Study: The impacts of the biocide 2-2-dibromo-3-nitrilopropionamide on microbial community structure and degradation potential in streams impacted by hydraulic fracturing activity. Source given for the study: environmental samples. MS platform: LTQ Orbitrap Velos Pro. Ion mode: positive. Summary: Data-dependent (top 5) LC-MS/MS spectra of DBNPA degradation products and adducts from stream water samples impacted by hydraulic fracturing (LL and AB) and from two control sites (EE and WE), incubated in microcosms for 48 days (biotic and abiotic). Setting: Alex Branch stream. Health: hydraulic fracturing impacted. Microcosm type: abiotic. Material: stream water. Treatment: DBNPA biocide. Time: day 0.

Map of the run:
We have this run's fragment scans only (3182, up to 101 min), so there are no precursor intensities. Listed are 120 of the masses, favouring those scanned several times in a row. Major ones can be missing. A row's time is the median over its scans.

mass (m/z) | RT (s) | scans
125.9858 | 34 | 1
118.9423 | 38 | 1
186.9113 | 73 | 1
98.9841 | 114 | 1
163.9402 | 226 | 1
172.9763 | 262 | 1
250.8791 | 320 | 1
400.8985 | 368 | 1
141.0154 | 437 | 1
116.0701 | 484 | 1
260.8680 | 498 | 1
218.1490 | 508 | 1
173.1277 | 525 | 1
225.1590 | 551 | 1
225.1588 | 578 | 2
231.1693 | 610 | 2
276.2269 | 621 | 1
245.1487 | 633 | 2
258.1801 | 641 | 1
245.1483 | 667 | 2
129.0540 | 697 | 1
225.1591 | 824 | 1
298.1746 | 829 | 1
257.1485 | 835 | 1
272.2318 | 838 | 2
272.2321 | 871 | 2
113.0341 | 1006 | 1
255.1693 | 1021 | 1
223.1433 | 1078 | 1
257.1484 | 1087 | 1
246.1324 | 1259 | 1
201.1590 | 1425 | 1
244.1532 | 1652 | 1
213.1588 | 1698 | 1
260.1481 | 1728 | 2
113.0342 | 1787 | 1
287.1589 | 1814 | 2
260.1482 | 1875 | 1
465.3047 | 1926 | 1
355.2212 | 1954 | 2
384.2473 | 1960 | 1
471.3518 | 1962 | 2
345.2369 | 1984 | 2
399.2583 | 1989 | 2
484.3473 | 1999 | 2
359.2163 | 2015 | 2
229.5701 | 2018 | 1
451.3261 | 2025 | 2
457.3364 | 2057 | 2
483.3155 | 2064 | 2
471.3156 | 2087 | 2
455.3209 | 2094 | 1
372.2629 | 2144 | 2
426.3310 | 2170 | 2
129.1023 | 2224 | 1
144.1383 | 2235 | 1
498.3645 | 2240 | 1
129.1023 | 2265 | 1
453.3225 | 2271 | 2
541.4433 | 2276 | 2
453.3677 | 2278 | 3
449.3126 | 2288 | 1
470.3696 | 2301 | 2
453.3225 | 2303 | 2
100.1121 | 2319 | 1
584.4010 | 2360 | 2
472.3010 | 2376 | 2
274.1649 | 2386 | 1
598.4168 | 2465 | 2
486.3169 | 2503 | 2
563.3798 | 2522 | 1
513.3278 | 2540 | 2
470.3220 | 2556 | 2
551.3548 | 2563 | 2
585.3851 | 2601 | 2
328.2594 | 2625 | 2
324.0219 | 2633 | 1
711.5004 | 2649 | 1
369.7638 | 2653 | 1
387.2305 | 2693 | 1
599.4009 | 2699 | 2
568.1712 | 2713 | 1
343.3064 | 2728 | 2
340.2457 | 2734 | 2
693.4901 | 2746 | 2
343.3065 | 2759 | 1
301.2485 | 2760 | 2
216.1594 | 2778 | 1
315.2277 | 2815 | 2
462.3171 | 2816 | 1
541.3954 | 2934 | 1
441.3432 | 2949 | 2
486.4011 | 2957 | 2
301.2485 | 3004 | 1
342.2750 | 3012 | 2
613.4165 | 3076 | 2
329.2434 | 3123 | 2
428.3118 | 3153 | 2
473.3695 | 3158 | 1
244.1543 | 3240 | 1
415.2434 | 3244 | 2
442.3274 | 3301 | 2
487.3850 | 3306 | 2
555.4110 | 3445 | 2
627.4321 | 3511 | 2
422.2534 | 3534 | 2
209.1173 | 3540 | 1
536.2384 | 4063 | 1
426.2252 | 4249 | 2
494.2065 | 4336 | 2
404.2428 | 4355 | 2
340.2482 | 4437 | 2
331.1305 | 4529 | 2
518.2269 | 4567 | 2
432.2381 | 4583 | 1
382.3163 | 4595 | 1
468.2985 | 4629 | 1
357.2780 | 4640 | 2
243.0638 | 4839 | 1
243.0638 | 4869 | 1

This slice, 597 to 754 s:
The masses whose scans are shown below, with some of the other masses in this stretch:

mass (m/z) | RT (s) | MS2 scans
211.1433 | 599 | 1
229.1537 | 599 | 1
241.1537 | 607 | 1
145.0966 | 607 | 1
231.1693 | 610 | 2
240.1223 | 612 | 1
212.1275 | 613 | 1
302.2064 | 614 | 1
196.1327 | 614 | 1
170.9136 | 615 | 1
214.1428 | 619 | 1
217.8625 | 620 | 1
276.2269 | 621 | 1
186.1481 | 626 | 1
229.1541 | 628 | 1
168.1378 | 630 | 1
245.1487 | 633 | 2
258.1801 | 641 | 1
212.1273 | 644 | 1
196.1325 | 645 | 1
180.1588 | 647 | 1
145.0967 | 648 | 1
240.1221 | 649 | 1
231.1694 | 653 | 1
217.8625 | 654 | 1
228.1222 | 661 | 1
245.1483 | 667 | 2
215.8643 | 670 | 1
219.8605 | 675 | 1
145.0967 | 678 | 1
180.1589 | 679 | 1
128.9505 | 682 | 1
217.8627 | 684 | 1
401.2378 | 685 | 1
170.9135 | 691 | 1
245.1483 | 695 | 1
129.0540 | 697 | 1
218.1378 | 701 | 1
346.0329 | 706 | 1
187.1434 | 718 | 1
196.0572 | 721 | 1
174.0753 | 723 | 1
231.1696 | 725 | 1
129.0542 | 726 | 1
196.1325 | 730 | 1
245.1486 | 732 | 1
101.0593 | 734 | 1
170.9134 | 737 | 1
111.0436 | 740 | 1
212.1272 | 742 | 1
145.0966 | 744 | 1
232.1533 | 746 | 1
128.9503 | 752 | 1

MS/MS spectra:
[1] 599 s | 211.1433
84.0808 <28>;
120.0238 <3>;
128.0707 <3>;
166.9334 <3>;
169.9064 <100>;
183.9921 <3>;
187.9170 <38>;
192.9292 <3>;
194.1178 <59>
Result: Tentative composition C11H19N2O2+. Much of the strong signal is not assigned to this ion.

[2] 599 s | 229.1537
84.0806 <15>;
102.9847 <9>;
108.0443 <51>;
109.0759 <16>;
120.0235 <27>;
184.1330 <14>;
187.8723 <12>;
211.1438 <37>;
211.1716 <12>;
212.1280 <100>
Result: Ion C11H21N2O3+, likely [M+H]+ of C11H20N2O3; structure open.
Annotated peaks: 84.0806 = C5H10N+; 108.0443 = C6H6NO+; 109.0759 = C6H9N2+; 184.1330 = C10H18NO2+ (loss of CH3NO); 211.1438 = C11H19N2O2+ (loss of H2O); 212.1280 = C11H18NO3+ (loss of NH3)

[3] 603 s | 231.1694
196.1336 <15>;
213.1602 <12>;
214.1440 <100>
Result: Ion C11H23N2O3+, likely [M+H]+ of C11H22N2O3; structure open.
Annotated peaks: 196.1336 = C11H18NO2+ (loss of H2O + NH3); 213.1602 = C11H21N2O2+ (loss of H2O); 214.1440 = C11H20NO3+ (loss of NH3)

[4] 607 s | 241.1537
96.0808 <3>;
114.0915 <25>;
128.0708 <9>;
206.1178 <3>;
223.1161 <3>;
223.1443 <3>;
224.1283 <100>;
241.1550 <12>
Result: The ion is C12H21N2O3+.
Annotated peaks: 114.0915 = C6H12NO+; 128.0708 = C6H10NO2+; 224.1283 = C12H18NO3+ (loss of NH3); 241.1550 = C12H21N2O3+ (precursor)

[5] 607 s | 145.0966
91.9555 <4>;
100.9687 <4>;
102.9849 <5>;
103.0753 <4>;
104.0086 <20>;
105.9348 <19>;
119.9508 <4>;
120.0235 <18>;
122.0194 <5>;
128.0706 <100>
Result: Ion C6H13N2O2+, likely [M+H]+ of C6H12N2O2; structure open.
Annotated peaks: 103.0753 = C5H11O2+ (loss of CH2N2); 128.0706 = C6H10NO2+ (loss of NH3)
Ranked candidates for C6H12N2O2 [M+H]+: 15% Adipamide, NC(=O)CCCCC(N)=O; 3% 3-methylpentanediamide, CC(CC(N)=O)CC(N)=O; 82% none of these

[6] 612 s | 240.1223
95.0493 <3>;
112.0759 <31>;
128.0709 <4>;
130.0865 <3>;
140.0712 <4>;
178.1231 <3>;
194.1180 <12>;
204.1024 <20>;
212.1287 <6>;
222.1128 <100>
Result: Ion C12H18NO4+, likely [M+H]+ of C12H17NO4; structure open.
Annotated peaks: 112.0759 = C6H10NO+; 128.0709 = C6H10NO2+; 194.1180 = C11H16NO2+ (loss of CH2O2); 204.1024 = C12H14NO2+ (loss of 2 H2O); 212.1287 = C11H18NO3+ (loss of CO); 222.1128 = C12H16NO3+ (loss of H2O)

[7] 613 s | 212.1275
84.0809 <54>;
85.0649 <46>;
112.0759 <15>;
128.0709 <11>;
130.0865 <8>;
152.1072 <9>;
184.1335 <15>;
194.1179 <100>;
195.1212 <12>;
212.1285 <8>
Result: Ion C11H18NO3+, likely [M+H]+ of C11H17NO3; structure open.
Annotated peaks: 84.0809 = C5H10N+; 85.0649 = C5H9O+; 112.0759 = C6H10NO+; 128.0709 = C6H10NO2+ (loss of C5H8O); 130.0865 = C6H12NO2+ (loss of C5H6O); 152.1072 = C9H14NO+ (loss of C2H4O2); 184.1335 = C10H18NO2+ (loss of CO); 194.1179 = C11H16NO2+ (loss of H2O); 212.1285 = C11H18NO3+ (precursor)

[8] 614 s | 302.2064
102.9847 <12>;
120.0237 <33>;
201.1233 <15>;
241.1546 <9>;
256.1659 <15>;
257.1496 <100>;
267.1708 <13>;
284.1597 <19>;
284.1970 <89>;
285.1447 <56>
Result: Ion C14H28N3O4+, likely [M+H]+ of C14H27N3O4; structure open.
Annotated peaks: 201.1233 = C9H17N2O3+; 241.1546 = C12H21N2O3+ (loss of C2H7NO); 256.1659 = C12H22N3O3+ (loss of C2H6O); 257.1496 = C12H21N2O4+ (loss of C2H7N); 267.1708 = C14H23N2O3+ (loss of H2O + NH3); 284.1970 = C14H26N3O3+ (loss of H2O)

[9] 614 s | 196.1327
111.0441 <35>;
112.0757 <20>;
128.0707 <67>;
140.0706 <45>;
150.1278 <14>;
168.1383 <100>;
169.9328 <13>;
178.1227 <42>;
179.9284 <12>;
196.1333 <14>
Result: The ion is C11H18NO2+.
Annotated peaks: 111.0441 = C6H7O2+ (loss of C5H11N); 112.0757 = C6H10NO+ (loss of C5H8O); 128.0707 = C6H10NO2+ (loss of C5H8); 140.0706 = C7H10NO2+ (loss of C4H8); 150.1278 = C10H16N+ (loss of CH2O2); 168.1383 = C10H18NO+ (loss of CO); 178.1227 = C11H16NO+ (loss of H2O); 196.1333 = C11H18NO2+ (precursor)

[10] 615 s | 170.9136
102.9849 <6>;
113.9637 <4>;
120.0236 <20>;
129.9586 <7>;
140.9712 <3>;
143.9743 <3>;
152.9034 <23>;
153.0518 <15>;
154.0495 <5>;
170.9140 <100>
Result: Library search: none. Formula: undetermined. Precursor loses H2O to 152.9034.

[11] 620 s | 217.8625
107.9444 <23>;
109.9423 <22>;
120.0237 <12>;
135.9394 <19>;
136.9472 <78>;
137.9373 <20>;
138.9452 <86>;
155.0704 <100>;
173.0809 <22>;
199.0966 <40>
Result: Likely inorganic or metal-containing ion.

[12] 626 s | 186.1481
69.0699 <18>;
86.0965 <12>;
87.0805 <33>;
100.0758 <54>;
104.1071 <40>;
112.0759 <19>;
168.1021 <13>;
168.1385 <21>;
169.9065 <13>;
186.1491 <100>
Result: Ion C10H20NO2+, likely [M+H]+ of C10H19NO2; structure open.
Annotated peaks: 69.0699 = C5H9+; 86.0965 = C5H12N+; 87.0805 = C5H11O+ (loss of C5H9NO); 100.0758 = C5H10NO+ (loss of C5H10O); 104.1071 = C5H14NO+ (loss of C5H6O); 112.0759 = C6H10NO+ (loss of C4H10O); 168.1385 = C10H18NO+ (loss of H2O); 186.1491 = C10H20NO2+ (precursor)

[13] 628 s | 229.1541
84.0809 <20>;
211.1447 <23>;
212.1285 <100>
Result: Ion C11H21N2O3+, likely [M+H]+ of C11H20N2O3; structure open.
Annotated peaks: 84.0809 = C5H10N+; 211.1447 = C11H19N2O2+ (loss of H2O); 212.1285 = C11H18NO3+ (loss of NH3)

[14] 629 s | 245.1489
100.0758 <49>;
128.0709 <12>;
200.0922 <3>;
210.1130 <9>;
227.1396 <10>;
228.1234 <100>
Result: The ion is C11H21N2O4+.
Annotated peaks: 100.0758 = C5H10NO+; 128.0709 = C6H10NO2+; 210.1130 = C11H16NO3+ (loss of H2O + NH3); 227.1396 = C11H19N2O3+ (loss of H2O); 228.1234 = C11H18NO4+ (loss of NH3)

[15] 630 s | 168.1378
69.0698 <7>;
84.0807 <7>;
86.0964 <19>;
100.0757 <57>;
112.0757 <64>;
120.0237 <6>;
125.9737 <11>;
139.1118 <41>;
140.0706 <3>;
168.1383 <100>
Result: Appears at about the same time as scan 12, and together they fit one molecule, C10H19NO2, as [M+H]+ there and [M+H-H2O]+ here. The ion is then C10H18NO+.
Annotated peaks: 69.0698 = C5H9+ (loss of C5H9NO); 84.0807 = C5H10N+ (loss of C5H8O); 86.0964 = C5H12N+ (loss of C5H6O); 100.0757 = C5H10NO+ (loss of C5H8); 112.0757 = C6H10NO+ (loss of C4H8); 139.1118 = C9H15O+ (loss of CH3N); 168.1383 = C10H18NO+ (precursor)

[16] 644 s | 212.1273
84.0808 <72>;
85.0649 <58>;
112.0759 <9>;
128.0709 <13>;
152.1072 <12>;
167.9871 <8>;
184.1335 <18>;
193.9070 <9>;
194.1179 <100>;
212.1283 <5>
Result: Ion C11H18NO3+, likely [M+H]+ of C11H17NO3; structure open.
Annotated peaks: 84.0808 = C5H10N+; 85.0649 = C5H9O+; 112.0759 = C6H10NO+; 128.0709 = C6H10NO2+ (loss of C5H8O); 152.1072 = C9H14NO+ (loss of C2H4O2); 184.1335 = C10H18NO2+ (loss of CO); 194.1179 = C11H16NO2+ (loss of H2O); 212.1283 = C11H18NO3+ (precursor)

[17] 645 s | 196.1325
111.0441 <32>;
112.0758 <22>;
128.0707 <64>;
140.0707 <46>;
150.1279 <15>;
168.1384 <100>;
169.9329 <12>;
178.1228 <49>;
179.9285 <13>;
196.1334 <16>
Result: The ion is C11H18NO2+.
Annotated peaks: 111.0441 = C6H7O2+ (loss of C5H11N); 112.0758 = C6H10NO+ (loss of C5H8O); 128.0707 = C6H10NO2+ (loss of C5H8); 140.0707 = C7H10NO2+ (loss of C4H8); 150.1279 = C10H16N+ (loss of CH2O2); 168.1384 = C10H18NO+ (loss of CO); 178.1228 = C11H16NO+ (loss of H2O); 196.1334 = C11H18NO2+ (precursor)

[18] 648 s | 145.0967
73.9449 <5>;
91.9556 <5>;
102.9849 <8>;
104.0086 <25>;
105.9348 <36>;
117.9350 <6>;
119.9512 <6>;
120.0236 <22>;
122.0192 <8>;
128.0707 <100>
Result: Ion C6H13N2O2+, likely [M+H]+ of C6H12N2O2; structure open.
Annotated peaks: 128.0707 = C6H10NO2+ (loss of NH3)
Ranked candidates for C6H12N2O2 [M+H]+: 15% Adipamide, NC(=O)CCCCC(N)=O; 3% 3-methylpentanediamide, CC(CC(N)=O)CC(N)=O; 82% none of these

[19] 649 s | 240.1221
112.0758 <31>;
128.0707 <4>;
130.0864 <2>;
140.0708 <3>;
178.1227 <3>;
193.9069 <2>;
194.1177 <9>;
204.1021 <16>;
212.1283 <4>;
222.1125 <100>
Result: Ion C12H18NO4+, likely [M+H]+ of C12H17NO4; structure open.
Annotated peaks: 112.0758 = C6H10NO+; 194.1177 = C11H16NO2+ (loss of CH2O2); 204.1021 = C12H14NO2+ (loss of 2 H2O); 212.1283 = C11H18NO3+ (loss of CO); 222.1125 = C12H16NO3+ (loss of H2O)

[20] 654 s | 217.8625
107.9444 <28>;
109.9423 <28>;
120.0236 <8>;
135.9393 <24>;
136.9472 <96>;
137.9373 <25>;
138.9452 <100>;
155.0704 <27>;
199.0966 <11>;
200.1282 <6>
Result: Likely inorganic or metal-containing ion.

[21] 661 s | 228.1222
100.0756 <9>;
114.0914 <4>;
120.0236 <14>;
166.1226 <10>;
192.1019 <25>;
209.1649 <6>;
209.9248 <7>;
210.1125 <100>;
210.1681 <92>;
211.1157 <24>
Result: Ion C11H18NO4+, likely [M+H]+ of C11H17NO4; structure open.

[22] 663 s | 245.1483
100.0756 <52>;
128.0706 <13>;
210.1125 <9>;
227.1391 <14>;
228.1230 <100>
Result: The ion is C11H21N2O4+.
Annotated peaks: 100.0756 = C5H10NO+; 128.0706 = C6H10NO2+; 210.1125 = C11H16NO3+ (loss of H2O + NH3); 227.1391 = C11H19N2O3+ (loss of H2O); 228.1230 = C11H18NO4+ (loss of NH3)

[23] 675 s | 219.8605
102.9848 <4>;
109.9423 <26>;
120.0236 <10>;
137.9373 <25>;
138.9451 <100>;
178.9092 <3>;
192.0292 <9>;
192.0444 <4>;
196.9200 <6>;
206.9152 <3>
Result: Likely inorganic or metal-containing ion.

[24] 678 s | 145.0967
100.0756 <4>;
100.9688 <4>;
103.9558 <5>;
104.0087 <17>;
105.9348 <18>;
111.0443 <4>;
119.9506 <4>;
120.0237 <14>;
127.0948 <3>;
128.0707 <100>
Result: Ion C6H13N2O2+, likely [M+H]+ of C6H12N2O2; structure open.
Annotated peaks: 128.0707 = C6H10NO2+ (loss of NH3)
Ranked candidates for C6H12N2O2 [M+H]+: 15% Adipamide, NC(=O)CCCCC(N)=O; 3% 3-methylpentanediamide, CC(CC(N)=O)CC(N)=O; 82% none of these

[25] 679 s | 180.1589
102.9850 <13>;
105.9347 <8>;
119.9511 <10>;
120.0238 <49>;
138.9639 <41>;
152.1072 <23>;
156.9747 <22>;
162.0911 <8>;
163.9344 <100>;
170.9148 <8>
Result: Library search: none. Formula: undetermined.

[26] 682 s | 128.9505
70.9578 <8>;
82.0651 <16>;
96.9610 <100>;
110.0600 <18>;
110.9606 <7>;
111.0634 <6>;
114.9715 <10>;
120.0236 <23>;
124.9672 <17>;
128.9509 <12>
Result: Ion C2H3Cl2O2+, likely [M+H]+ of C2H2Cl2O2; structure open.

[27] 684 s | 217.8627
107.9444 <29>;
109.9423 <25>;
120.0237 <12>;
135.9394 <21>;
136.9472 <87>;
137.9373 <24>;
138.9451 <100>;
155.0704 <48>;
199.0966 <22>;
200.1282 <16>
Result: Likely inorganic or metal-containing ion.

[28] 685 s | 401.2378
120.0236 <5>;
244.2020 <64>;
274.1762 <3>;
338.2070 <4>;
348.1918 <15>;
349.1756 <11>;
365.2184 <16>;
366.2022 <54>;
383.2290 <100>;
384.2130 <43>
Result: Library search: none. Formula candidates: C18H33N4O6+ 0.76; C16H34N4NaO6+ 0.13. Top candidate: [M+H]+ of C18H32N4O6. If C18H33N4O6+: peaks explained: 384.2130 C18H30N3O6+, 383.2290 C18H31N4O5+, 366.2022 C18H28N3O5+, 365.2184 C18H29N4O4+, 348.1918 C18H26N3O4+, 244.2020 C12H26N3O2+. Precursor loses NH3 to 384.2130, H2O to 383.2290, H2O + NH3 to 366.2022, 2 H2O to 365.2184.

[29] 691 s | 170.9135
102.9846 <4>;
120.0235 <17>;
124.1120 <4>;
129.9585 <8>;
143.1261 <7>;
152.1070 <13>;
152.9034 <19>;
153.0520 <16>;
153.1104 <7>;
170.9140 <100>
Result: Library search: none. Formula: undetermined. Precursor loses H2O to 152.9034.

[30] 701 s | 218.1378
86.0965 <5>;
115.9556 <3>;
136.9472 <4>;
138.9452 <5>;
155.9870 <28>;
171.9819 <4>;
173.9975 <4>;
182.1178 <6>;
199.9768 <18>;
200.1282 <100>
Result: The ion is C10H20NO4+.
Annotated peaks: 86.0965 = C5H12N+; 182.1178 = C10H16NO2+ (loss of 2 H2O); 200.1282 = C10H18NO3+ (loss of H2O)

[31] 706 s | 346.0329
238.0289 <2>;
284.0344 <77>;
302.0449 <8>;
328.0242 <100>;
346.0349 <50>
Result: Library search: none. Formula candidates: C11H12N3O8S+ 0.63. Top candidate: [M+H]+ of C11H11N3O8S. If C11H12N3O8S+: assigned ions: 328.0242 C11H10N3O7S+, 302.0449 C10H12N3O6S+, 284.0344 C10H10N3O5S+. Precursor loses H2O to 328.0242.

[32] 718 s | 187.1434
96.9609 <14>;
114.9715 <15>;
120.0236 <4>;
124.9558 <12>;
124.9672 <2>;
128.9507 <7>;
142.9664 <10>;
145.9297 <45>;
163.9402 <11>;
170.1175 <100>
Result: Tentative composition C9H19N2O2+.
Annotated peaks: 170.1175 = C9H16NO2+ (loss of NH3)

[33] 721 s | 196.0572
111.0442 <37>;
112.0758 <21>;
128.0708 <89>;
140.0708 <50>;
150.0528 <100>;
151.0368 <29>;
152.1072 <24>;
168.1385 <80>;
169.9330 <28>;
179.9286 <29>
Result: Tentative composition C7H11NNaO4+. This ion alone may not settle the call.
Annotated peaks: 111.0442 = C6H7O2+ (loss of CH4NNaO2); 112.0758 = C6H10NO+ (loss of CHNaO3); 128.0708 = C6H10NO2+ (loss of CHNaO2); 150.0528 = C6H9NNaO2+ (loss of CH2O2); 151.0368 = C6H8NaO3+ (loss of CH3NO)

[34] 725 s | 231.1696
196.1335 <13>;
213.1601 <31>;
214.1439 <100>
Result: Ion C11H23N2O3+, likely [M+H]+ of C11H22N2O3; structure open.
Annotated peaks: 196.1335 = C11H18NO2+ (loss of H2O + NH3); 213.1601 = C11H21N2O2+ (loss of H2O); 214.1439 = C11H20NO3+ (loss of NH3)

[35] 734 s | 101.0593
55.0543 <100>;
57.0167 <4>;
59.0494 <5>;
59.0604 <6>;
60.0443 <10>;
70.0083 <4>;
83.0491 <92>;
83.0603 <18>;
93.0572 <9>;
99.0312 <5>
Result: Tentative composition C5H9O2+. This spectrum alone may not be enough to confirm it.
Annotated peaks: 55.0543 = C4H7+ (loss of CH2O2); 59.0494 = C3H7O+ (loss of C2H2O); 83.0491 = C5H7O+ (loss of H2O)
Ranked candidates for C5H8O2 [M+H]+: 17% Gamma-Valerolactone, CC1CCC(=O)O1; 3% 4-ethyloxetan-2-one, CCC1CC(=O)O1; 3% 5-valerolactone, O=C1CCCCO1; 77% none of these

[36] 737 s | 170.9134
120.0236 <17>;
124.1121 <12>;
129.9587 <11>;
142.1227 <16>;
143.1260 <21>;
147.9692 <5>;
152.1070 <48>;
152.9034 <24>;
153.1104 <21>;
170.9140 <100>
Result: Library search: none. Formula: undetermined. Precursor loses H2O to 152.9034.

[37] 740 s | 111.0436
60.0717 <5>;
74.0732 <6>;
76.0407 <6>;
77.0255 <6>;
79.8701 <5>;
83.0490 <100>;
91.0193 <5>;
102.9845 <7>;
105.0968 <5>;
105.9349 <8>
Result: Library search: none. Formula candidates: C6H7O2+ 0.13. Precursor loses CO to 83.0490.

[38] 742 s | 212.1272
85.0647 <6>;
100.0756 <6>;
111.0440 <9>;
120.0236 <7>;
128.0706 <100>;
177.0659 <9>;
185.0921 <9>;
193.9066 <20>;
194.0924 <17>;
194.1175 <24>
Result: Ion C11H18NO3+, likely [M+H]+ of C11H17NO3; structure open.
Annotated peaks: 85.0647 = C5H9O+; 100.0756 = C5H10NO+; 111.0440 = C6H7O2+; 128.0706 = C6H10NO2+ (loss of C5H8O); 194.1175 = C11H16NO2+ (loss of H2O)

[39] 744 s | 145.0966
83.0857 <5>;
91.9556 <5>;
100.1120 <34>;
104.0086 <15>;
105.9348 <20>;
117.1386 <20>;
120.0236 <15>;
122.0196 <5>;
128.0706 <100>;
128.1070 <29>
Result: Tentative composition C6H13N2O2+. This spectrum alone may not be enough to confirm it. Much of the strong signal is not assigned to this ion.

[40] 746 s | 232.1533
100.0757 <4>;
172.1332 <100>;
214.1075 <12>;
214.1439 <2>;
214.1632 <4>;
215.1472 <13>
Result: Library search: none. Formula candidates: C11H22NO4+ 0.72. Top candidate: [M+H]+ of C11H21NO4. Precursor loses C2H4O2 to 172.1332.

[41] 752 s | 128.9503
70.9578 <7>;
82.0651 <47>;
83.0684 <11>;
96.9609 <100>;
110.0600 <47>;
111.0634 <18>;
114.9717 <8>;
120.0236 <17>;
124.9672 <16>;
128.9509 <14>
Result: Ion C2H3Cl2O2+, likely [M+H]+ of C2H2Cl2O2; structure open. Much of the strong signal is not assigned to this ion.

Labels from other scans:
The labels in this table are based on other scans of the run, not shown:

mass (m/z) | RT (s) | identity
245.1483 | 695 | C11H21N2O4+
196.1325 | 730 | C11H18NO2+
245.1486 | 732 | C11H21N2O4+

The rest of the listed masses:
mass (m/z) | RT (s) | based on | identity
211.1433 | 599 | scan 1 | tentatively C11H19N2O2+ (the spectrum may be mixed)
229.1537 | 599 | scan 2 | probably C11H20N2O3 [M+H]+
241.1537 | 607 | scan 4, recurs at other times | C12H21N2O3+ (perhaps background, or a peak's tail)
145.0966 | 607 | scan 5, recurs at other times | probably C6H12N2O2 [M+H]+ (perhaps background, or a peak's tail)
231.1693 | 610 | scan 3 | probably C11H22N2O3 [M+H]+
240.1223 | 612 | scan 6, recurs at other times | probably C12H17NO4 [M+H]+ (perhaps background, or a peak's tail)
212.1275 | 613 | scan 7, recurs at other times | probably C11H17NO3 [M+H]+ (perhaps background, or a peak's tail)
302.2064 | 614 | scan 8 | probably C14H27N3O4 [M+H]+
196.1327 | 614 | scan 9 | C11H18NO2+
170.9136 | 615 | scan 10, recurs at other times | no label (perhaps background, or a peak's tail)
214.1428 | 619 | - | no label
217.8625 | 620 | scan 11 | probably an inorganic or metal-containing ion
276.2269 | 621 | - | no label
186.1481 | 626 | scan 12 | probably C10H19NO2 [M+H]+
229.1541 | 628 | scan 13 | probably C11H20N2O3 [M+H]+
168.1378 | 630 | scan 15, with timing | probably [M+H-H2O]+ of the molecule that gives 186.1481 (C10H19NO2)
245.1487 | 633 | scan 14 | C11H21N2O4+
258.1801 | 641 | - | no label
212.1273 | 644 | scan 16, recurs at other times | probably C11H17NO3 [M+H]+ (perhaps background, or a peak's tail)
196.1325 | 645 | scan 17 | C11H18NO2+
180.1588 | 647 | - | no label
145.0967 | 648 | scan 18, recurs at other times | probably C6H12N2O2 [M+H]+ (perhaps background, or a peak's tail)
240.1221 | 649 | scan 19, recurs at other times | probably C12H17NO4 [M+H]+ (perhaps background, or a peak's tail)
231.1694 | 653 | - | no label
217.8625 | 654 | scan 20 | probably an inorganic or metal-containing ion
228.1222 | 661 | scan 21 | probably C11H17NO4 [M+H]+
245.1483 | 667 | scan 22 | C11H21N2O4+
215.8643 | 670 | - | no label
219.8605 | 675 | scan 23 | probably an inorganic or metal-containing ion
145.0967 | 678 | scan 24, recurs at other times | probably C6H12N2O2 [M+H]+ (perhaps background, or a peak's tail)
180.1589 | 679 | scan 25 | no label
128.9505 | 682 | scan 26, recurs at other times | probably C2H2Cl2O2 [M+H]+ (perhaps background, or a peak's tail)
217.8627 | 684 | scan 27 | probably an inorganic or metal-containing ion
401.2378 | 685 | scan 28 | no label
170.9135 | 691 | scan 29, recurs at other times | no label (perhaps background, or a peak's tail)
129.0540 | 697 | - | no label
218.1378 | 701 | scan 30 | C10H20NO4+
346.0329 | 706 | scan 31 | no label
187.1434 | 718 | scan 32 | tentatively C9H19N2O2+
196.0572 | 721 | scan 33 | tentatively C7H11NNaO4+
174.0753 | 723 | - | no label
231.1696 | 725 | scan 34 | probably C11H22N2O3 [M+H]+
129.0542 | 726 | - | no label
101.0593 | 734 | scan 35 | tentatively C5H9O2+
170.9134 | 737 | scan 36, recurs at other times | no label (perhaps background, or a peak's tail)
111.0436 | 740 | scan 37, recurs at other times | no label (perhaps background, or a peak's tail)
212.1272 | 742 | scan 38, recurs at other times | probably C11H17NO3 [M+H]+ (perhaps background, or a peak's tail)
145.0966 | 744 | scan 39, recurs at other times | tentatively C6H13N2O2+ (the spectrum may be mixed) (perhaps background, or a peak's tail)
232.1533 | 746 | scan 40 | no label
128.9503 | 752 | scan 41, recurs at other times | probably C2H2Cl2O2 [M+H]+ (the spectrum may be mixed) (perhaps background, or a peak's tail)

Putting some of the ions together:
- At 626 s, 2 masses probably come from one molecule, C10H19NO2: 186.1481 [M+H]+ and 168.1378 [M+H-H2O]+.